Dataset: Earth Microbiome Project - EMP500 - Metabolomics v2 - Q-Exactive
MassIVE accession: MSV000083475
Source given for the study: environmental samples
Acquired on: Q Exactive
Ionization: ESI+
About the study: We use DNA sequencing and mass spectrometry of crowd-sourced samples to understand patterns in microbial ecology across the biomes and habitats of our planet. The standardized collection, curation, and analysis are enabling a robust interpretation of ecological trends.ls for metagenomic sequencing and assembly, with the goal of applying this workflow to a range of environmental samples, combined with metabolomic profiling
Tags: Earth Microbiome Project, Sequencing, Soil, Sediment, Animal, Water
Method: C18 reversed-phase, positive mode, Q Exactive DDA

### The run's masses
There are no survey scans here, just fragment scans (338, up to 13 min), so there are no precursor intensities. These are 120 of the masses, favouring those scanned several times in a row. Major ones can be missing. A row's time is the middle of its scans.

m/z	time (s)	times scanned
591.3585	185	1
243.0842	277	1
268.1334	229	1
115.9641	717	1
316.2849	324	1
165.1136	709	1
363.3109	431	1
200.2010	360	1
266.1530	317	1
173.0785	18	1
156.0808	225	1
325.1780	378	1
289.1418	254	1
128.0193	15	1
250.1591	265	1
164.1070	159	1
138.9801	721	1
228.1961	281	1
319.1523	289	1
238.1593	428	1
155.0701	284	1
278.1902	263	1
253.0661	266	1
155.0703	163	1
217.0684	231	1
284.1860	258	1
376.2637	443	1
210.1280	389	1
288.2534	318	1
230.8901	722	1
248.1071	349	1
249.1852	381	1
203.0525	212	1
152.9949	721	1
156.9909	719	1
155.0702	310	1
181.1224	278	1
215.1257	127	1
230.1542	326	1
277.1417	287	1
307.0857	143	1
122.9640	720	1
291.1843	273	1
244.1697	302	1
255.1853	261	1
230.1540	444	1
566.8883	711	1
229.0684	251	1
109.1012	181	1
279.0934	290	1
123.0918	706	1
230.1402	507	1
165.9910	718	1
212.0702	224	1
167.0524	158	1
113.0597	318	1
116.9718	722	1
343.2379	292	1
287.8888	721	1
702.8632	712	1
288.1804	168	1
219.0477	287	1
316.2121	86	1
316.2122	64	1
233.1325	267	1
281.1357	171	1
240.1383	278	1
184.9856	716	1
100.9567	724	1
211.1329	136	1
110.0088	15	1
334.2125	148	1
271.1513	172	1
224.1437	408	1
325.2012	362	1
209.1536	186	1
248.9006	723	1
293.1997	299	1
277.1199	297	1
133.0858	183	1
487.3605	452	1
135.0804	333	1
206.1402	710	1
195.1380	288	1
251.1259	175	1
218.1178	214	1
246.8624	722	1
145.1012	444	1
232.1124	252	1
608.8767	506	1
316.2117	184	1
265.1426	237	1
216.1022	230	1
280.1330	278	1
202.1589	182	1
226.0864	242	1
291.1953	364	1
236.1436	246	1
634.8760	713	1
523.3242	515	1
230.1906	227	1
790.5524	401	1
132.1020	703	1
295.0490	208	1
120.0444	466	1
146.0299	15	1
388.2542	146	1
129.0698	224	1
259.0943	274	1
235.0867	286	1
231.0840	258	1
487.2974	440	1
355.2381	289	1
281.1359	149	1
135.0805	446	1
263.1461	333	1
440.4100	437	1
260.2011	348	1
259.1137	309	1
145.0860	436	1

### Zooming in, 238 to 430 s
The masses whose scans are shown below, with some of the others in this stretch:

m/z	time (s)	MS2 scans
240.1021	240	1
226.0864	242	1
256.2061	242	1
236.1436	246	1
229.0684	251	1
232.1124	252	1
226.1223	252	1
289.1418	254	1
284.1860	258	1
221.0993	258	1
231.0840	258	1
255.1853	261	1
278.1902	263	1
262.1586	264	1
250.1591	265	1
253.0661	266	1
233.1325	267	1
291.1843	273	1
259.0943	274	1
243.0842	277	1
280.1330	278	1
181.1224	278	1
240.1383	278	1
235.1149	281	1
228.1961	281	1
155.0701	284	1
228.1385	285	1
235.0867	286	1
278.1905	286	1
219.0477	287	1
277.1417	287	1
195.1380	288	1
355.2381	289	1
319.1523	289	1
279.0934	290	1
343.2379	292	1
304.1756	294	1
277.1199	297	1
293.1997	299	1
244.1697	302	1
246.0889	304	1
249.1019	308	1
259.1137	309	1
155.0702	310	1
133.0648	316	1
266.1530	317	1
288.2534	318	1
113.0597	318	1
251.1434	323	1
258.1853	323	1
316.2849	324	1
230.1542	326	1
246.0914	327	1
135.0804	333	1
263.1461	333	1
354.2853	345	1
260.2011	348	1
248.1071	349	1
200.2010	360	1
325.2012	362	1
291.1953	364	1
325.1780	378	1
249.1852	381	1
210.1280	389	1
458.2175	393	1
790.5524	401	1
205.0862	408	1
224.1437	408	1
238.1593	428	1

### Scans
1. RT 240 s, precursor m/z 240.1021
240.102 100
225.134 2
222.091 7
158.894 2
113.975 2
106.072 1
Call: Best ion formula, uncertain: C15H14NO2+.

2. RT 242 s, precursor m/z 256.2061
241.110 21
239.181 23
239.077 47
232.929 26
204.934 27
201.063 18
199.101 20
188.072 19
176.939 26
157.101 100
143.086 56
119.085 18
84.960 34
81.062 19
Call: Fragments with one fitting formula: 157.101 C12H13+, 143.086 C11H11+, 119.085 C9H11+.

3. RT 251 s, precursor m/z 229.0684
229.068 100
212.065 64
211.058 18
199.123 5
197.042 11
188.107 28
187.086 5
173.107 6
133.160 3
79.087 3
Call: Precursor loses H2O to 211.058, CH4O to 197.042.

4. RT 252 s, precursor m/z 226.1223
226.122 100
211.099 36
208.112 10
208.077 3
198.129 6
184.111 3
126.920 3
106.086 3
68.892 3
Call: Best ion formula, uncertain: C15H16NO+. (p = 0.74).
Peak assignments: 208.112: C15H14N+ (loss of H2O); 211.099: C14H13NO+•; 226.122: precursor

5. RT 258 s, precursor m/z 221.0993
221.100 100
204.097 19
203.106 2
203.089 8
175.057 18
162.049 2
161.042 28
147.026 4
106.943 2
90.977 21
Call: C13H17OS+; most likely C13H16OS as [M+H]+. No structure assigned. (p = 0.92).
Peak assignments: 147.026: C9H7S+ (loss of C4H10O); 161.042: C10H9S+ (loss of C3H8O); 175.057: C11H11S+ (loss of C2H6O); 203.089: C13H15S+ (loss of H2O); 204.097: C13H16S+•; 221.100: precursor

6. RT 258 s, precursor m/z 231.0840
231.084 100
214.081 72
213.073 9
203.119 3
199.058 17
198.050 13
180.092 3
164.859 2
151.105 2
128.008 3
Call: C14H15OS+; most likely C14H14OS as [M+H]+. No structure assigned. (p = 0.87).
Peak assignments: 198.050: C13H10S+•; 199.058: C13H11S+ (loss of CH4O); 213.073: C14H13S+ (loss of H2O); 214.081: C14H14S+•; 231.084: precursor

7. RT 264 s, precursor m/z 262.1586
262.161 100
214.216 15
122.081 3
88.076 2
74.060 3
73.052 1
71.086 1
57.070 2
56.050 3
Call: Fragments with one fitting formula: 88.076 C4H10NO+, 74.060 C3H8NO+.

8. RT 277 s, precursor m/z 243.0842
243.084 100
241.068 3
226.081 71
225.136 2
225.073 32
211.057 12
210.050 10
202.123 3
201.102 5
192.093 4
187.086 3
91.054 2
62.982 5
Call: Best ion formula, uncertain: C15H15OS+. (p = 0.60).
Candidates for C15H14OS [M+H]+, with the chance of each: 9,9-dimethylthioxanthene 10-oxide, CC1(C)c2ccccc2S(=O)c2ccccc21: 0.16; none of these: 0.84
Peak assignments: 210.050: C14H10S+•; 211.057: C14H11S+ (loss of CH4O); 225.073: C15H13S+ (loss of H2O); 226.081: C15H14S+•; 243.084: precursor

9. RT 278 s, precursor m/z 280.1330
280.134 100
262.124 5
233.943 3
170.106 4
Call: Best ion formula, uncertain: C18H18NO2+. Another ion of the same compound would help confirm this.

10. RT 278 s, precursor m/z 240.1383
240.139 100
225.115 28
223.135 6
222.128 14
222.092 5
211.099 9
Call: C16H18NO+; most likely C16H17NO as [M+H]+. No structure assigned. (p = 0.74).
Peak assignments: 211.099: C14H13NO+•; 222.128: C16H16N+ (loss of H2O); 223.135: C16H17N+•; 225.115: C15H15NO+•; 240.139: precursor

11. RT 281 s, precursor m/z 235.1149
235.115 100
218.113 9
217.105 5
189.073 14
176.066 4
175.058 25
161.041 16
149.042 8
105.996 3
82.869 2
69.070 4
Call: Composition C14H19OS+; not identified further. (p = 0.99).
Peak assignments: 69.070: C5H9+ (loss of C9H10OS); 149.042: C9H9S+ (loss of C5H10O); 161.041: C10H9S+ (loss of C4H10O); 175.058: C11H11S+ (loss of C3H8O); 176.066: C11H12S+•; 189.073: C12H13S+ (loss of C2H6O); 217.105: C14H17S+ (loss of H2O); 218.113: C14H18S+•; 235.115: precursor

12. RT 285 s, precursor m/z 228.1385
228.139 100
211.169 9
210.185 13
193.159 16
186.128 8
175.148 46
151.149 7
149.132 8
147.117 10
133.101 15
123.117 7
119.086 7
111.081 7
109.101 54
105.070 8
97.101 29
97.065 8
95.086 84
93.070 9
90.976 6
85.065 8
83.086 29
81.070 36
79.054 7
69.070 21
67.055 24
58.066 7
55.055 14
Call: Composition C15H18NO+; not identified further. (p = 0.97).
Peak assignments: 55.055: C4H7+ (loss of C11H11NO); 58.066: C3H8N+ (loss of C12H10O); 67.055: C5H7+ (loss of C10H11NO); 69.070: C5H9+ (loss of C10H9NO); 79.054: C6H7+ (loss of C9H11NO); 81.070: C6H9+ (loss of C9H9NO); 83.086: C6H11+ (loss of C9H7NO); 85.065: C5H9O+ (loss of C10H9N); 93.070: C7H9+ (loss of C8H9NO); 95.086: C7H11+ (loss of C8H7NO); 97.065: C6H9O+ (loss of C9H9N); 97.101: C7H13+ (loss of C8H5NO); 105.070: C8H9+ (loss of C7H9NO); 109.101: C8H13+ (loss of C7H5NO); 111.081: C7H11O+ (loss of C8H7N); 119.086: C9H11+ (loss of C6H7NO); 123.117: C9H15+ (loss of C6H3NO); 133.101: C10H13+ (loss of C5H5NO); 147.117: C11H15+ (loss of C4H3NO); 186.128: C13H16N+ (loss of C2H2O); 228.139: precursor

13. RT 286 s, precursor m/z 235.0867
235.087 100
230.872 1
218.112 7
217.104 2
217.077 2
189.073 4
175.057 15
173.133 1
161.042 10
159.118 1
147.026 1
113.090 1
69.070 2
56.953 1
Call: Precursor loses H2O to 217.077. Fragments with one fitting formula: 69.070 C5H9+.

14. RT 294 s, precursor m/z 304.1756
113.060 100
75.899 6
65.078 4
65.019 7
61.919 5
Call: Best ion formula, uncertain: C14H26NO6+. (p = 0.89). Class: Carboxylic acids and derivatives.
Peak assignments: 113.060: C6H9O2+ (loss of C8H17NO4)

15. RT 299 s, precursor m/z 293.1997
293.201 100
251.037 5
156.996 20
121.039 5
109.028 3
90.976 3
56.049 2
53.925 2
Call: Fragments with one fitting formula: 56.049 C3H6N+.

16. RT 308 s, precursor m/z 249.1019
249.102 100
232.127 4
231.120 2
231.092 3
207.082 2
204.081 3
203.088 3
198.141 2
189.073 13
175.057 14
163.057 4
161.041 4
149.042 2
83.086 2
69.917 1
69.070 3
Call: Precursor loses H2O to 231.092, CH3NO to 204.081. Fragments with one fitting formula: 83.086 C6H11+, 69.070 C5H9+.

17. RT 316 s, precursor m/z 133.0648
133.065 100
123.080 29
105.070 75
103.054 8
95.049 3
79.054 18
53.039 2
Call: Composition C9H9O+; not identified further. (p = 1.00). Class: Benzene and substituted derivatives.
Peak assignments: 79.054: C6H7+ (loss of C3H2O); 95.049: C6H7O+ (loss of C3H2); 103.054: C8H7+ (loss of CH2O); 105.070: C8H9+ (loss of CO); 133.065: precursor

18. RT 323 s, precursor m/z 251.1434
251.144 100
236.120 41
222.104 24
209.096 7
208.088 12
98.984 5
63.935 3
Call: Composition C18H19O+; not identified further. (p = 0.91).
Candidates for C18H18O [M+H]+, with the chance of each: 5-[(4-propan-2-ylphenyl)methylidene]-2H-cyclopenta[b]pyran, CC(C)c1ccc(C=C2C=CC3=C2C=CCO3)cc1: 0.08; 9-ethyl-2-methoxy-10-methylphenanthrene, CCc1c(C)c2cc(OC)ccc2c2ccccc12: 0.04; none of these: 0.88
Peak assignments: 208.088: C15H12O+•; 209.096: C15H13O+ (loss of C3H6); 222.104: C16H14O+•; 236.120: C17H16O+•; 251.144: precursor

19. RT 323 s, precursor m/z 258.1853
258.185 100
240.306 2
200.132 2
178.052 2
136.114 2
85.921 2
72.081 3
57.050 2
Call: Best ion formula, uncertain: C17H24NO+.

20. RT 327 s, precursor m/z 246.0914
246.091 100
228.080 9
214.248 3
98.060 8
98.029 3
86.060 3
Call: Formula only (level 4): C17H11NO, [M+H]+.
Peak assignments: 228.080: C17H10N+ (loss of H2O); 246.091: precursor

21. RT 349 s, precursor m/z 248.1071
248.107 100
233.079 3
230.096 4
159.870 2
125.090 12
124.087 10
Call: Precursor loses H2O to 230.096. Fragments with one fitting formula: 124.087 C6H10N3+.

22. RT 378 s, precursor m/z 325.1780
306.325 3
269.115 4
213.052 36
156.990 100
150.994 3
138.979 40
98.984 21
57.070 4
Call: C14H30O6P+; most likely C14H29O6P as [M+H]+. No structure assigned. (p = 0.90). Class: Organic phosphonic acids and derivatives.
Peak assignments: 57.070: C4H9+; 98.984: H4O4P+; 138.979: C2H4O5P+ (loss of C12H26O); 156.990: C2H6O6P+ (loss of C12H24); 213.052: C6H14O6P+ (loss of C8H16); 269.115: C10H22O6P+ (loss of C4H8)

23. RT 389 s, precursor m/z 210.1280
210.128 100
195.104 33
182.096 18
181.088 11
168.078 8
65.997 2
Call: C15H16N+; most likely C15H15N as [M+H]+. No structure assigned. (p = 0.99). Class: Indoles and derivatives.
Peak assignments: 181.088: C13H11N+•; 182.096: C13H12N+ (loss of C2H4); 195.104: C14H13N+•; 210.128: precursor

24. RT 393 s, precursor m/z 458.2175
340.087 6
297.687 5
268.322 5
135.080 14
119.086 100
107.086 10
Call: Best ion formula, uncertain: C25H32NO7+. (p = 0.74).
Peak assignments: 107.086: C8H11+; 119.086: C9H11+; 135.080: C9H11O+

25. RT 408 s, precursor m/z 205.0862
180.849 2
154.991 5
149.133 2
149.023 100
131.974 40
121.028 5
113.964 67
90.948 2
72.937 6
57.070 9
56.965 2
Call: [M+H-H2O]+ of C12H14O4, probably Monobutyl phthalate, CCCCOC(=O)c1ccccc1C(=O)O. Much of the strong signal is not assigned to this ion.

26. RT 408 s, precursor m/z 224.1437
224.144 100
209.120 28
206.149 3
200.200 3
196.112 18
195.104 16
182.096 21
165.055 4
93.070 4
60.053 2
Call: C16H18N+; most likely C16H17N as [M+H]+. No structure assigned. (p = 0.90).
Peak assignments: 93.070: C7H9+ (loss of C9H9N); 182.096: C13H12N+ (loss of C3H6); 195.104: C14H13N+•; 196.112: C14H14N+ (loss of C2H4); 209.120: C15H15N+•; 224.144: precursor

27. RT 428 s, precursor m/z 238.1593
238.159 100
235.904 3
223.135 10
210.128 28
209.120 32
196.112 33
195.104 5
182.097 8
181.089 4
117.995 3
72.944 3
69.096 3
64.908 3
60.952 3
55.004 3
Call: C17H20N+; most likely C17H19N as [M+H]+. No structure assigned. (p = 0.92). Class: Indoles and derivatives.
Peak assignments: 181.089: C13H11N+•; 182.097: C13H12N+ (loss of C4H8); 195.104: C14H13N+•; 196.112: C14H14N+ (loss of C3H6); 209.120: C15H15N+•; 210.128: C15H16N+ (loss of C2H4); 223.135: C16H17N+•; 238.159: precursor

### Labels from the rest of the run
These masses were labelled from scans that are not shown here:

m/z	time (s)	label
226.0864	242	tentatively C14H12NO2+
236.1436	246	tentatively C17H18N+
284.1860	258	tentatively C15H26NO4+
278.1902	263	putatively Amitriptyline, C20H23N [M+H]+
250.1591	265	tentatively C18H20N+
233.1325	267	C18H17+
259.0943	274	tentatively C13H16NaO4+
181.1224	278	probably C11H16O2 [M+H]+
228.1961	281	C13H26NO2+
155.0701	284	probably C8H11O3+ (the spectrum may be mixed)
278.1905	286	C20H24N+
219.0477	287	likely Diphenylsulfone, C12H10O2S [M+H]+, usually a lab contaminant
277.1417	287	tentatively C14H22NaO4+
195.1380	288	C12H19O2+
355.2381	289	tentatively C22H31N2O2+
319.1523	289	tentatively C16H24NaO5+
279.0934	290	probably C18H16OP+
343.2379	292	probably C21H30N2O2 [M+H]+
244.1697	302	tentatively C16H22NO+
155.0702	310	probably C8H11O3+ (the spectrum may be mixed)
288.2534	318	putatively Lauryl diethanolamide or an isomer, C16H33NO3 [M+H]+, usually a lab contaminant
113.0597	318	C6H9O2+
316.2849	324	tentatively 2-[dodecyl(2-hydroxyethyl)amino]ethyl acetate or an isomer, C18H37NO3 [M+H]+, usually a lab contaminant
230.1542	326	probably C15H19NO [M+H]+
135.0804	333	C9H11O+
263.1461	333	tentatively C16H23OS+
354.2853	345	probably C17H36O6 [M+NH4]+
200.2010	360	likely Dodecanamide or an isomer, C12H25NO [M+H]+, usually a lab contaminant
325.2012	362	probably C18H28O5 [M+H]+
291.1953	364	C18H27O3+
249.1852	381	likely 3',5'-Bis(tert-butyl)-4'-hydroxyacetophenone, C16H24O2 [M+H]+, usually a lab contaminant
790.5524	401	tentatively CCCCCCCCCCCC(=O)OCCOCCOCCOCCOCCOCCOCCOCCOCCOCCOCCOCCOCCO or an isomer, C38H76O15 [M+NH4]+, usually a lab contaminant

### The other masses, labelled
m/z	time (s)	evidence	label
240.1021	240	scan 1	tentatively C15H14NO2+
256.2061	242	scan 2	unknown
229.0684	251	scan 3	unknown
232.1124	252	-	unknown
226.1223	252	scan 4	tentatively C15H16NO+
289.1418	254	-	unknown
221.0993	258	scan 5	probably C13H16OS [M+H]+
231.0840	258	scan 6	probably C14H14OS [M+H]+
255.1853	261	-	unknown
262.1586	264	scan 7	unknown
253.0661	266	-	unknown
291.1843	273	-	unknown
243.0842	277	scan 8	tentatively C15H15OS+
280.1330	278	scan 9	tentatively C18H18NO2+
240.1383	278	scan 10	probably C16H17NO [M+H]+
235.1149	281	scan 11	C14H19OS+
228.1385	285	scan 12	C15H18NO+
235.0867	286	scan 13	unknown
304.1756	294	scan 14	tentatively C14H26NO6+
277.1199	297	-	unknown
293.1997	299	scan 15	unknown
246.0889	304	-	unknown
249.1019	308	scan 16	unknown
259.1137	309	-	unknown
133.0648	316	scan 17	C9H9O+
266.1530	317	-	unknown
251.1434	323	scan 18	C18H19O+
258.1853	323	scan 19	tentatively C17H24NO+
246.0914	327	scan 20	probably C17H11NO [M+H]+
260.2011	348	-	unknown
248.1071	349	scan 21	unknown
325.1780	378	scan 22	probably C14H29O6P [M+H]+
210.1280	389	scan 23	probably C15H15N [M+H]+
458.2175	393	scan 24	tentatively C25H32NO7+
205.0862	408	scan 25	likely Monobutyl phthalate, C12H14O4 [M+H-H2O]+ (the spectrum may be mixed), usually a lab contaminant
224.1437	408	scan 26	probably C16H17N [M+H]+
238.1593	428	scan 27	probably C17H19N [M+H]+